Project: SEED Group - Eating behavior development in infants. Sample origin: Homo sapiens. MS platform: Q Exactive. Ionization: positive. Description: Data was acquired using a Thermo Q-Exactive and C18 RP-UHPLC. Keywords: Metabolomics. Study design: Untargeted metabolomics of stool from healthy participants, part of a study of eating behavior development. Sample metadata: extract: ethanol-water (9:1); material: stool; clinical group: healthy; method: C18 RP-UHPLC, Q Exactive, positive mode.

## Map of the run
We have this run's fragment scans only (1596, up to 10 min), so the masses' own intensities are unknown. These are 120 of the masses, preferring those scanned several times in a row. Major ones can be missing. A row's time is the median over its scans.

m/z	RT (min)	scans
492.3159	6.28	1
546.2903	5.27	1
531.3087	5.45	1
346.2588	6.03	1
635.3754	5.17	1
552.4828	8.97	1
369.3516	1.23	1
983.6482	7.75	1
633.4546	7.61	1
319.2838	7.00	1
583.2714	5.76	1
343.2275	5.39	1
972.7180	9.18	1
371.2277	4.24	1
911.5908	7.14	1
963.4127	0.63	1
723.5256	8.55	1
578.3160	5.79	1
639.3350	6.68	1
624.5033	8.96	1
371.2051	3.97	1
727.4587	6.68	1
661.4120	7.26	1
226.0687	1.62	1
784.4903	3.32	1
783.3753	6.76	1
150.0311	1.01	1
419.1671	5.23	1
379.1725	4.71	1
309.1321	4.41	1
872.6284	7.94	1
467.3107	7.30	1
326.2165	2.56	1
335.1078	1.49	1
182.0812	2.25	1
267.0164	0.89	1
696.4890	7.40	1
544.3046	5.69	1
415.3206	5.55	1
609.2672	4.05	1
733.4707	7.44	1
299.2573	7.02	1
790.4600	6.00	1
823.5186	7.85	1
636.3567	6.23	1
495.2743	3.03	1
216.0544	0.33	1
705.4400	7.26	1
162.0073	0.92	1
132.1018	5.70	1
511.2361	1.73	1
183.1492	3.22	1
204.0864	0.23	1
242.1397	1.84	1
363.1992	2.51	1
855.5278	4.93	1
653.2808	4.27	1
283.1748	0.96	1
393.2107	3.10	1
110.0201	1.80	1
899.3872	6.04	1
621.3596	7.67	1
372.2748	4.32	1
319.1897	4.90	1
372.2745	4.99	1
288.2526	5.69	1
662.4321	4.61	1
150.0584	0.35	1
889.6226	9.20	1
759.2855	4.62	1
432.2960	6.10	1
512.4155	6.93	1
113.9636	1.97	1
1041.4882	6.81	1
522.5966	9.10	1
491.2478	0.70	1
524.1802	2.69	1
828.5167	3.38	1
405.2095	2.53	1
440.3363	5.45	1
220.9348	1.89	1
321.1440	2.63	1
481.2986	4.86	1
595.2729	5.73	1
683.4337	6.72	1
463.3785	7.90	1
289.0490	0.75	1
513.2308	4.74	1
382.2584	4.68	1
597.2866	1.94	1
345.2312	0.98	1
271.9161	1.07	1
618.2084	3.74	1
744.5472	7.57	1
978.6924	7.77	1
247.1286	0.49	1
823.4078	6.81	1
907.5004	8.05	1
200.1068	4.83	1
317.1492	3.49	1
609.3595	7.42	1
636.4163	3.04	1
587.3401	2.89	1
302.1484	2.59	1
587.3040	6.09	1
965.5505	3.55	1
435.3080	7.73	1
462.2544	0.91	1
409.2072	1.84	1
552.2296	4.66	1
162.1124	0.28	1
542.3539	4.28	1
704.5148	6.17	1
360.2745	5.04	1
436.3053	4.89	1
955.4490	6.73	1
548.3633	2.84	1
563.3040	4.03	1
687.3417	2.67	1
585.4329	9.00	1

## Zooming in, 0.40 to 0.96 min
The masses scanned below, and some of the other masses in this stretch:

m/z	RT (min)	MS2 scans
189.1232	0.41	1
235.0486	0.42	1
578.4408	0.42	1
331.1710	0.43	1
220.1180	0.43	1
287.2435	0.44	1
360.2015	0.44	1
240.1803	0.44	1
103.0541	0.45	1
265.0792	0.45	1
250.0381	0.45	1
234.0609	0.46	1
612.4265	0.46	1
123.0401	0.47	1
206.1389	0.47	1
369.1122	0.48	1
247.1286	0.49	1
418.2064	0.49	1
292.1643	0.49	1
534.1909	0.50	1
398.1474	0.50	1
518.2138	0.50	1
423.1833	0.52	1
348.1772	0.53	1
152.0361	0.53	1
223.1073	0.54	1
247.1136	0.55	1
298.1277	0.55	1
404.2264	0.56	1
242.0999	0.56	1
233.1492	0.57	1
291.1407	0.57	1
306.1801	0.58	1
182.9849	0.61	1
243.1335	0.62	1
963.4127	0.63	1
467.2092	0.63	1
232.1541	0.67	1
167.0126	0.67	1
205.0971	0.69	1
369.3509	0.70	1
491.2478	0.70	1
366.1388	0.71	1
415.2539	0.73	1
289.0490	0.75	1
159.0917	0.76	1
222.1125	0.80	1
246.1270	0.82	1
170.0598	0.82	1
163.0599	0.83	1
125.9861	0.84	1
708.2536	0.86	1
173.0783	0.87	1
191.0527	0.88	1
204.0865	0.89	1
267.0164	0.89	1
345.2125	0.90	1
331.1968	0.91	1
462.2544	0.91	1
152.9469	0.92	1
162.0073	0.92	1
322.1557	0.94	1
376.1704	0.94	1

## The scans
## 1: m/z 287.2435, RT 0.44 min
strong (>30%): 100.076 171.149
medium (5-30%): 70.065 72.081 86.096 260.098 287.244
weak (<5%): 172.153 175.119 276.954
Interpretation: Likely N1,N12-Diacetylspermine, CC(=O)NCCCNCCCCNCCCNC(C)=O (C14H30N4O2, [M+H]+). Estimated probability 0.72.
Annotated peaks: 70.065 = C4H8N+; 72.081 = C4H10N+; 86.096 = C5H12N+; 100.076 = C5H10NO+; 171.149 = C9H19N2O+; 175.119 = C6H15N4O2+; 287.244 = precursor
Chance of each structure for C14H30N4O2 [M+H]+: N1,N12-Diacetylspermine, CC(=O)NCCCNCCCCNCCCNC(C)=O (72%); something else (28%)

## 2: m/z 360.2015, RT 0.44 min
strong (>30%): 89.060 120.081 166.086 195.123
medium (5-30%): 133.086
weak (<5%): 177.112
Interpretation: Candidate ion formulas, none certain: C17H30NO7+, score 0.86. If C17H30NO7+: peaks explained: 195.123 C8H19O5+, 177.112 C8H17O4+, 166.086 C9H12NO2+, 89.060 C4H9O2+.

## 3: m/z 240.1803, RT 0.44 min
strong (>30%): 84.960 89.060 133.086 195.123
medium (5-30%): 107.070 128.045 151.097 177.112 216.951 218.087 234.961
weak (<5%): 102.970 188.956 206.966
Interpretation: [M+NH4]+ of C10H22O5; best candidate, uncertain: 3,6,9,12-Tetraoxatetradecan-1-ol, CCOCCOCCOCCOCCO. Estimated probability 0.50.
Annotated peaks: 89.060 = C4H9O2+; 107.070 = C4H11O3+; 151.097 = C6H15O4+ (C4H11NO lost); 177.112 = C8H17O4+; 195.123 = C8H19O5+ (C2H7N lost)
Chance of each structure for C10H22O5 [M+NH4]+: 3,6,9,12-Tetraoxatetradecan-1-ol, CCOCCOCCOCCOCCO (50%); something else (50%)

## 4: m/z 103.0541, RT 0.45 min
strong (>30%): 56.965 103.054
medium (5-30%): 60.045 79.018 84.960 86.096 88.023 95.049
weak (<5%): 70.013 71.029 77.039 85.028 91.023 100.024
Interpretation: Low-mass fragments fit 77.039 C6H5+.

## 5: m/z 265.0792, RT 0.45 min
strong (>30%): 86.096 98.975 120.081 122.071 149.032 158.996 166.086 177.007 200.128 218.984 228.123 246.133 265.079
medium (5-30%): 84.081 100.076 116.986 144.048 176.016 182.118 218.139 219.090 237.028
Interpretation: Tentative composition C10H14N2NaO5+. This ion alone may not settle the call. Some main peaks are unassigned, so the spectrum may be mixed.

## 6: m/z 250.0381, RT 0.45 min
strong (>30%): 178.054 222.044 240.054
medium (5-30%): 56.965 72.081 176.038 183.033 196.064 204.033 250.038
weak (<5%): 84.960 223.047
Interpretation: Probably not a sample metabolite as such: calcium adduct ion, CaC10H12NO4+. Estimated probability 0.94.

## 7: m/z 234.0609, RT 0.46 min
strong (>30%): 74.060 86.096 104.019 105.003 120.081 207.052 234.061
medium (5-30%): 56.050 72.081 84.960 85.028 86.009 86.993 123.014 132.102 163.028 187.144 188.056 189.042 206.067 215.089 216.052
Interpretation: Precursor loses CO to 206.067. Low-mass fragments fit 85.028 C4H5O2+, 74.060 C3H8NO+, 72.081 C4H10N+, 56.050 C3H6N+.

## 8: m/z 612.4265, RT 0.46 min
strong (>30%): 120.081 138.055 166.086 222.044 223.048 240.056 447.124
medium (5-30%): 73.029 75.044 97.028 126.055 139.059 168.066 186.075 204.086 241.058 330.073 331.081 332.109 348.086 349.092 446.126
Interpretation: Tentative composition C37H58NO6+. Estimated probability 0.55.
Annotated peaks: 73.029 = C3H5O2+; 75.044 = C3H7O2+; 97.028 = C5H5O2+; 120.081 = C8H10N+; 126.055 = C6H8NO2+; 138.055 = C7H8NO2+; 166.086 = C9H12NO2+; 168.066 = C8H10NO3+; 186.075 = C8H12NO4+; 204.086 = C8H14NO5+; 241.058 = C10H11NO6+•

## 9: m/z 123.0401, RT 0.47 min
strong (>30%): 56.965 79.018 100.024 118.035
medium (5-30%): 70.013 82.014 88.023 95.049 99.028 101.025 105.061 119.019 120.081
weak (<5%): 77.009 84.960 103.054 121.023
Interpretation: Probably not a sample metabolite as such: magnesium adduct ion, MgC4H7N2O+. A better scan would help confirm this. Estimated probability 0.90.

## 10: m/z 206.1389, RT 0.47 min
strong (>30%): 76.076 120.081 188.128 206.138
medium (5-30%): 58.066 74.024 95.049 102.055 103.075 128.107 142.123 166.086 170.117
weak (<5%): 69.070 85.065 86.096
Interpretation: Likely Dexpanthenol, CC(C)(CO)C(O)C(=O)NCCCO (C9H19NO4, [M+H]+). Estimated probability 0.71.
Annotated peaks: 58.066 = C3H8N+; 69.070 = C5H9+; 74.024 = C2H4NO2+; 76.076 = C3H10NO+; 85.065 = C5H9O+; 86.096 = C5H12N+; 95.049 = C6H7O+; 102.055 = C4H8NO2+; 103.075 = C5H11O2+; 120.081 = C8H10N+; 128.107 = C7H14NO+ (C2H6O3 lost); 142.123 = C8H16NO+ (CH2O2 + H2O lost); 170.117 = C9H16NO2+ (2 H2O lost); 188.128 = C9H18NO3+ (H2O lost); 206.138 = precursor
Chance of each structure for C9H19NO4 [M+H]+: Dexpanthenol, CC(C)(CO)C(O)C(=O)NCCCO (71%); something else (29%)

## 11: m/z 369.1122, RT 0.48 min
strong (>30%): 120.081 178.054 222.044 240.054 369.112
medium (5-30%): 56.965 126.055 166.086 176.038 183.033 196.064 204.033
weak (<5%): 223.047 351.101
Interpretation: Low-mass fragments fit 126.055 C6H8NO2+, 120.081 C8H10N+. Candidate ion formulas, none certain: C16H21N2O6S+, score 0.19.

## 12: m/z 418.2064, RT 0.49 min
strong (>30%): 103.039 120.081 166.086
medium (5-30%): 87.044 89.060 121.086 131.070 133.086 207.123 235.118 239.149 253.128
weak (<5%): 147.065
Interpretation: Candidate ion formulas, none certain: C19H32NO9+, score 0.85. Top candidate: [M+NH4]+ of C19H28O9. If C19H32NO9+: assigned product ions: 253.128 C10H21O7+, 239.149 C10H23O6+, 235.118 C10H19O6+, 207.123 C9H19O5+, 166.086 C9H12NO2+, 147.065 C6H11O4+, 131.070 C6H11O3+, 103.039 C4H7O3+, 89.060 C4H9O2+, 87.044 C4H7O2+.

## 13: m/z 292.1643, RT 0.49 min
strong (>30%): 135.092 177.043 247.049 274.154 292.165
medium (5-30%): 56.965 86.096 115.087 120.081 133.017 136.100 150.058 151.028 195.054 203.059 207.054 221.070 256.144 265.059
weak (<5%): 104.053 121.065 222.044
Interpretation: Precursor loses H2O to 274.154. Low-mass fragments fit 135.092 C8H11N2+, 120.081 C8H10N+, 115.087 C5H11N2O+, 86.096 C5H12N+.

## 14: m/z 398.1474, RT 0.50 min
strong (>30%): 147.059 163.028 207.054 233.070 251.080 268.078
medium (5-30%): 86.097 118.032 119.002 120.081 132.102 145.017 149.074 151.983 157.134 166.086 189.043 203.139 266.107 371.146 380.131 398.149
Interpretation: Low-mass fragments fit 157.134 C8H17N2O+, 132.102 C6H14NO2+, 120.081 C8H10N+, 86.097 C5H12N+.

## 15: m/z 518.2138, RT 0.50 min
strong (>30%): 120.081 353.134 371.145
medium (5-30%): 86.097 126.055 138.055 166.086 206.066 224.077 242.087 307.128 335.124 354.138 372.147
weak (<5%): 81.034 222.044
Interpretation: Low-mass fragments fit 126.055 C6H8NO2+, 120.081 C8H10N+, 86.097 C5H12N+. Candidate ion formulas, none certain: C23H37NO10P+, score 0.24.

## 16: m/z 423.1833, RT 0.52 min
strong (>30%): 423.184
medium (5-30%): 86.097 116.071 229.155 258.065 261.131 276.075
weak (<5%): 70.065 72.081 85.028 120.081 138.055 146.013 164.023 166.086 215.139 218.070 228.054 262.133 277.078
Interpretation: Precursor loses C6H10O5 to 261.131. Low-mass fragments fit 120.081 C8H10N+, 116.071 C5H10NO2+, 86.097 C5H12N+, 72.081 C4H10N+, 70.065 C4H8N+.

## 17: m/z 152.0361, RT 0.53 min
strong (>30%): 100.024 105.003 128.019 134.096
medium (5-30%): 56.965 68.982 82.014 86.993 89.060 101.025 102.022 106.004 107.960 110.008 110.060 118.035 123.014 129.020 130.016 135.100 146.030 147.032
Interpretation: Low-mass fragments fit 89.060 C4H9O2+.

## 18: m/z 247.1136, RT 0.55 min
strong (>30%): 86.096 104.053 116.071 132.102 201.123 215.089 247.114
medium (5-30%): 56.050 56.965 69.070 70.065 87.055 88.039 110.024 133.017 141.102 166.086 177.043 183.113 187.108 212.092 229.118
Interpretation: Low-mass fragments fit 69.070 C5H9+.

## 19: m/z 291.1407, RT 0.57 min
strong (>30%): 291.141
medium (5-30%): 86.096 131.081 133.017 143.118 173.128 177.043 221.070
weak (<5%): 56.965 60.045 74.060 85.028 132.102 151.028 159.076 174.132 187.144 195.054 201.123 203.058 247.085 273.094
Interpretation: Low-mass fragments fit 159.076 C6H11N2O3+, 86.096 C5H12N+, 85.028 C4H5O2+, 74.060 C3H8NO+, 60.045 C2H6NO+.

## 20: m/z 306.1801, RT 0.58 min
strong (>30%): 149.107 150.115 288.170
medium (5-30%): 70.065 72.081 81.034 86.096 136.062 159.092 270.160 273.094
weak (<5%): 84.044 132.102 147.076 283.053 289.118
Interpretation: Precursor loses H2O to 288.170. Candidate ion formulas, none certain: C16H24N3O3+, score 0.88. Top candidate: [M+H]+ of C16H23N3O3. If C16H24N3O3+: fragment formulas: 288.170 C16H22N3O2+, 270.160 C16H20N3O+, 159.092 C10H11N2+, 149.107 C9H13N2+, 147.076 C5H11N2O3+, 132.102 C6H14NO2+, 86.096 C5H12N+, 84.044 C4H6NO+, 81.034 C5H5O+, 72.081 C4H10N+, 70.065 C4H8N+.

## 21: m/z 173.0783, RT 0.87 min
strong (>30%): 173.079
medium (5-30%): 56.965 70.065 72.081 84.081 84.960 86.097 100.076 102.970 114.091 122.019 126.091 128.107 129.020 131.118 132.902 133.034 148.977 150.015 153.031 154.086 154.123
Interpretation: Low-mass fragments fit 100.076 C5H10NO+, 70.065 C4H8N+.

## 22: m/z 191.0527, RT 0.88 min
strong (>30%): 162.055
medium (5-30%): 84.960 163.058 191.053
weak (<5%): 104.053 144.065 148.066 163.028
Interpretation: Likely Kynurenic acid, O=C(O)c1cc(=O)c2ccccc2[nH]1 (C10H7NO3, [M+H]+). What was isolated is the M+1 isotope of that ion. Estimated probability 0.72.

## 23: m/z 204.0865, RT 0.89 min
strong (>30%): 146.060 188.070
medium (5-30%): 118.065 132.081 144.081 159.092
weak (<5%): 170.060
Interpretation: Composition C8H14NO5+; not identified further. A better scan would help confirm this. Some main peaks are unassigned, so the spectrum may be mixed.

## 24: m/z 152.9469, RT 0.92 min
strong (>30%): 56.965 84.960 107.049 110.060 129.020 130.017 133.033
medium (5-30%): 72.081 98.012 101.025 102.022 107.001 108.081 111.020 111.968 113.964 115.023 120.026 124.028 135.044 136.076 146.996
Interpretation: Unknown.

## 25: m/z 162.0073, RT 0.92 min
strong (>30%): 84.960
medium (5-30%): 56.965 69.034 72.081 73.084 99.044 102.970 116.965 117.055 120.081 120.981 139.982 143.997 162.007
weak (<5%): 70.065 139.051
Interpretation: Reads as metal adduct ion. Estimated probability 0.64.

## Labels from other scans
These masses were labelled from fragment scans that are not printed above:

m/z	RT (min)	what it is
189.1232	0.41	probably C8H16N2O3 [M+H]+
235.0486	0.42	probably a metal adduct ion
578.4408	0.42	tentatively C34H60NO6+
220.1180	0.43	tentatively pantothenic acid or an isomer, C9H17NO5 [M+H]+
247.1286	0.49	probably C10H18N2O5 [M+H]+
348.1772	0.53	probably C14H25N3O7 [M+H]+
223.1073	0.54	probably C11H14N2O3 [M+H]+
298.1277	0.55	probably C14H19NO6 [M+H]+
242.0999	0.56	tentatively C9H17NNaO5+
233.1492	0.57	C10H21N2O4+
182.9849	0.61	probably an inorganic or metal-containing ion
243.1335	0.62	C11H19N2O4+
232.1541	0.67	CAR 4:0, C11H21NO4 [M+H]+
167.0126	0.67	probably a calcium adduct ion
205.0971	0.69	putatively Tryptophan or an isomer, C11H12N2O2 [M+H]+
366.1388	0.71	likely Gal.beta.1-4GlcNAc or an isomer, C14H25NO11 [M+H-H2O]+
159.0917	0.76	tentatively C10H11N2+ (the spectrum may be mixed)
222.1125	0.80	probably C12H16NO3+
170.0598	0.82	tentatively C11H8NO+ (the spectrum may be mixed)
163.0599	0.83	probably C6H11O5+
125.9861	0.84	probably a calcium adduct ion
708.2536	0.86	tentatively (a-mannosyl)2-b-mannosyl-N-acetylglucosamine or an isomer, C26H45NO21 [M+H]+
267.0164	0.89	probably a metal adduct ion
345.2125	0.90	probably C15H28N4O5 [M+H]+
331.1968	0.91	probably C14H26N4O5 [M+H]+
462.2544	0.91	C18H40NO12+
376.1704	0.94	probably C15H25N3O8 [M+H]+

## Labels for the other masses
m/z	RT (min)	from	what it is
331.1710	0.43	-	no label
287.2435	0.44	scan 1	likely N1,N12-Diacetylspermine, C14H30N4O2 [M+H]+
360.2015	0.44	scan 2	no label
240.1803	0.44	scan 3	tentatively 3,6,9,12-Tetraoxatetradecan-1-ol, C10H22O5 [M+NH4]+, usually a lab contaminant
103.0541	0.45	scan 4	no label
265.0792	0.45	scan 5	tentatively C10H14N2NaO5+ (the spectrum may be mixed)
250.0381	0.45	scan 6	probably a calcium adduct ion
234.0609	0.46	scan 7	no label
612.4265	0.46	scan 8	tentatively C37H58NO6+
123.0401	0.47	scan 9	probably a magnesium adduct ion
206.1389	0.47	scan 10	likely Dexpanthenol, C9H19NO4 [M+H]+
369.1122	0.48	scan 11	no label
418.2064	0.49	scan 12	no label
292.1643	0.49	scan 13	no label
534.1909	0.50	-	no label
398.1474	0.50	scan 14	no label
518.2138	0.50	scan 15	no label
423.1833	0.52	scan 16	no label
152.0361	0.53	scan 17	no label
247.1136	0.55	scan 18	no label
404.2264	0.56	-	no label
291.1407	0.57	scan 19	no label
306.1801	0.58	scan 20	no label
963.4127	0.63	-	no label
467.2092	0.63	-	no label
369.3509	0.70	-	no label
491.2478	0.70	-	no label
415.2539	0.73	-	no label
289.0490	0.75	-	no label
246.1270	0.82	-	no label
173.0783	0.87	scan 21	no label
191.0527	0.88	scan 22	perhaps an isotope peak of C10H8NO3+
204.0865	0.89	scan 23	probably C8H14NO5+ (the spectrum may be mixed)
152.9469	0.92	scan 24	no label
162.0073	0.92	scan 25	probably a metal adduct ion
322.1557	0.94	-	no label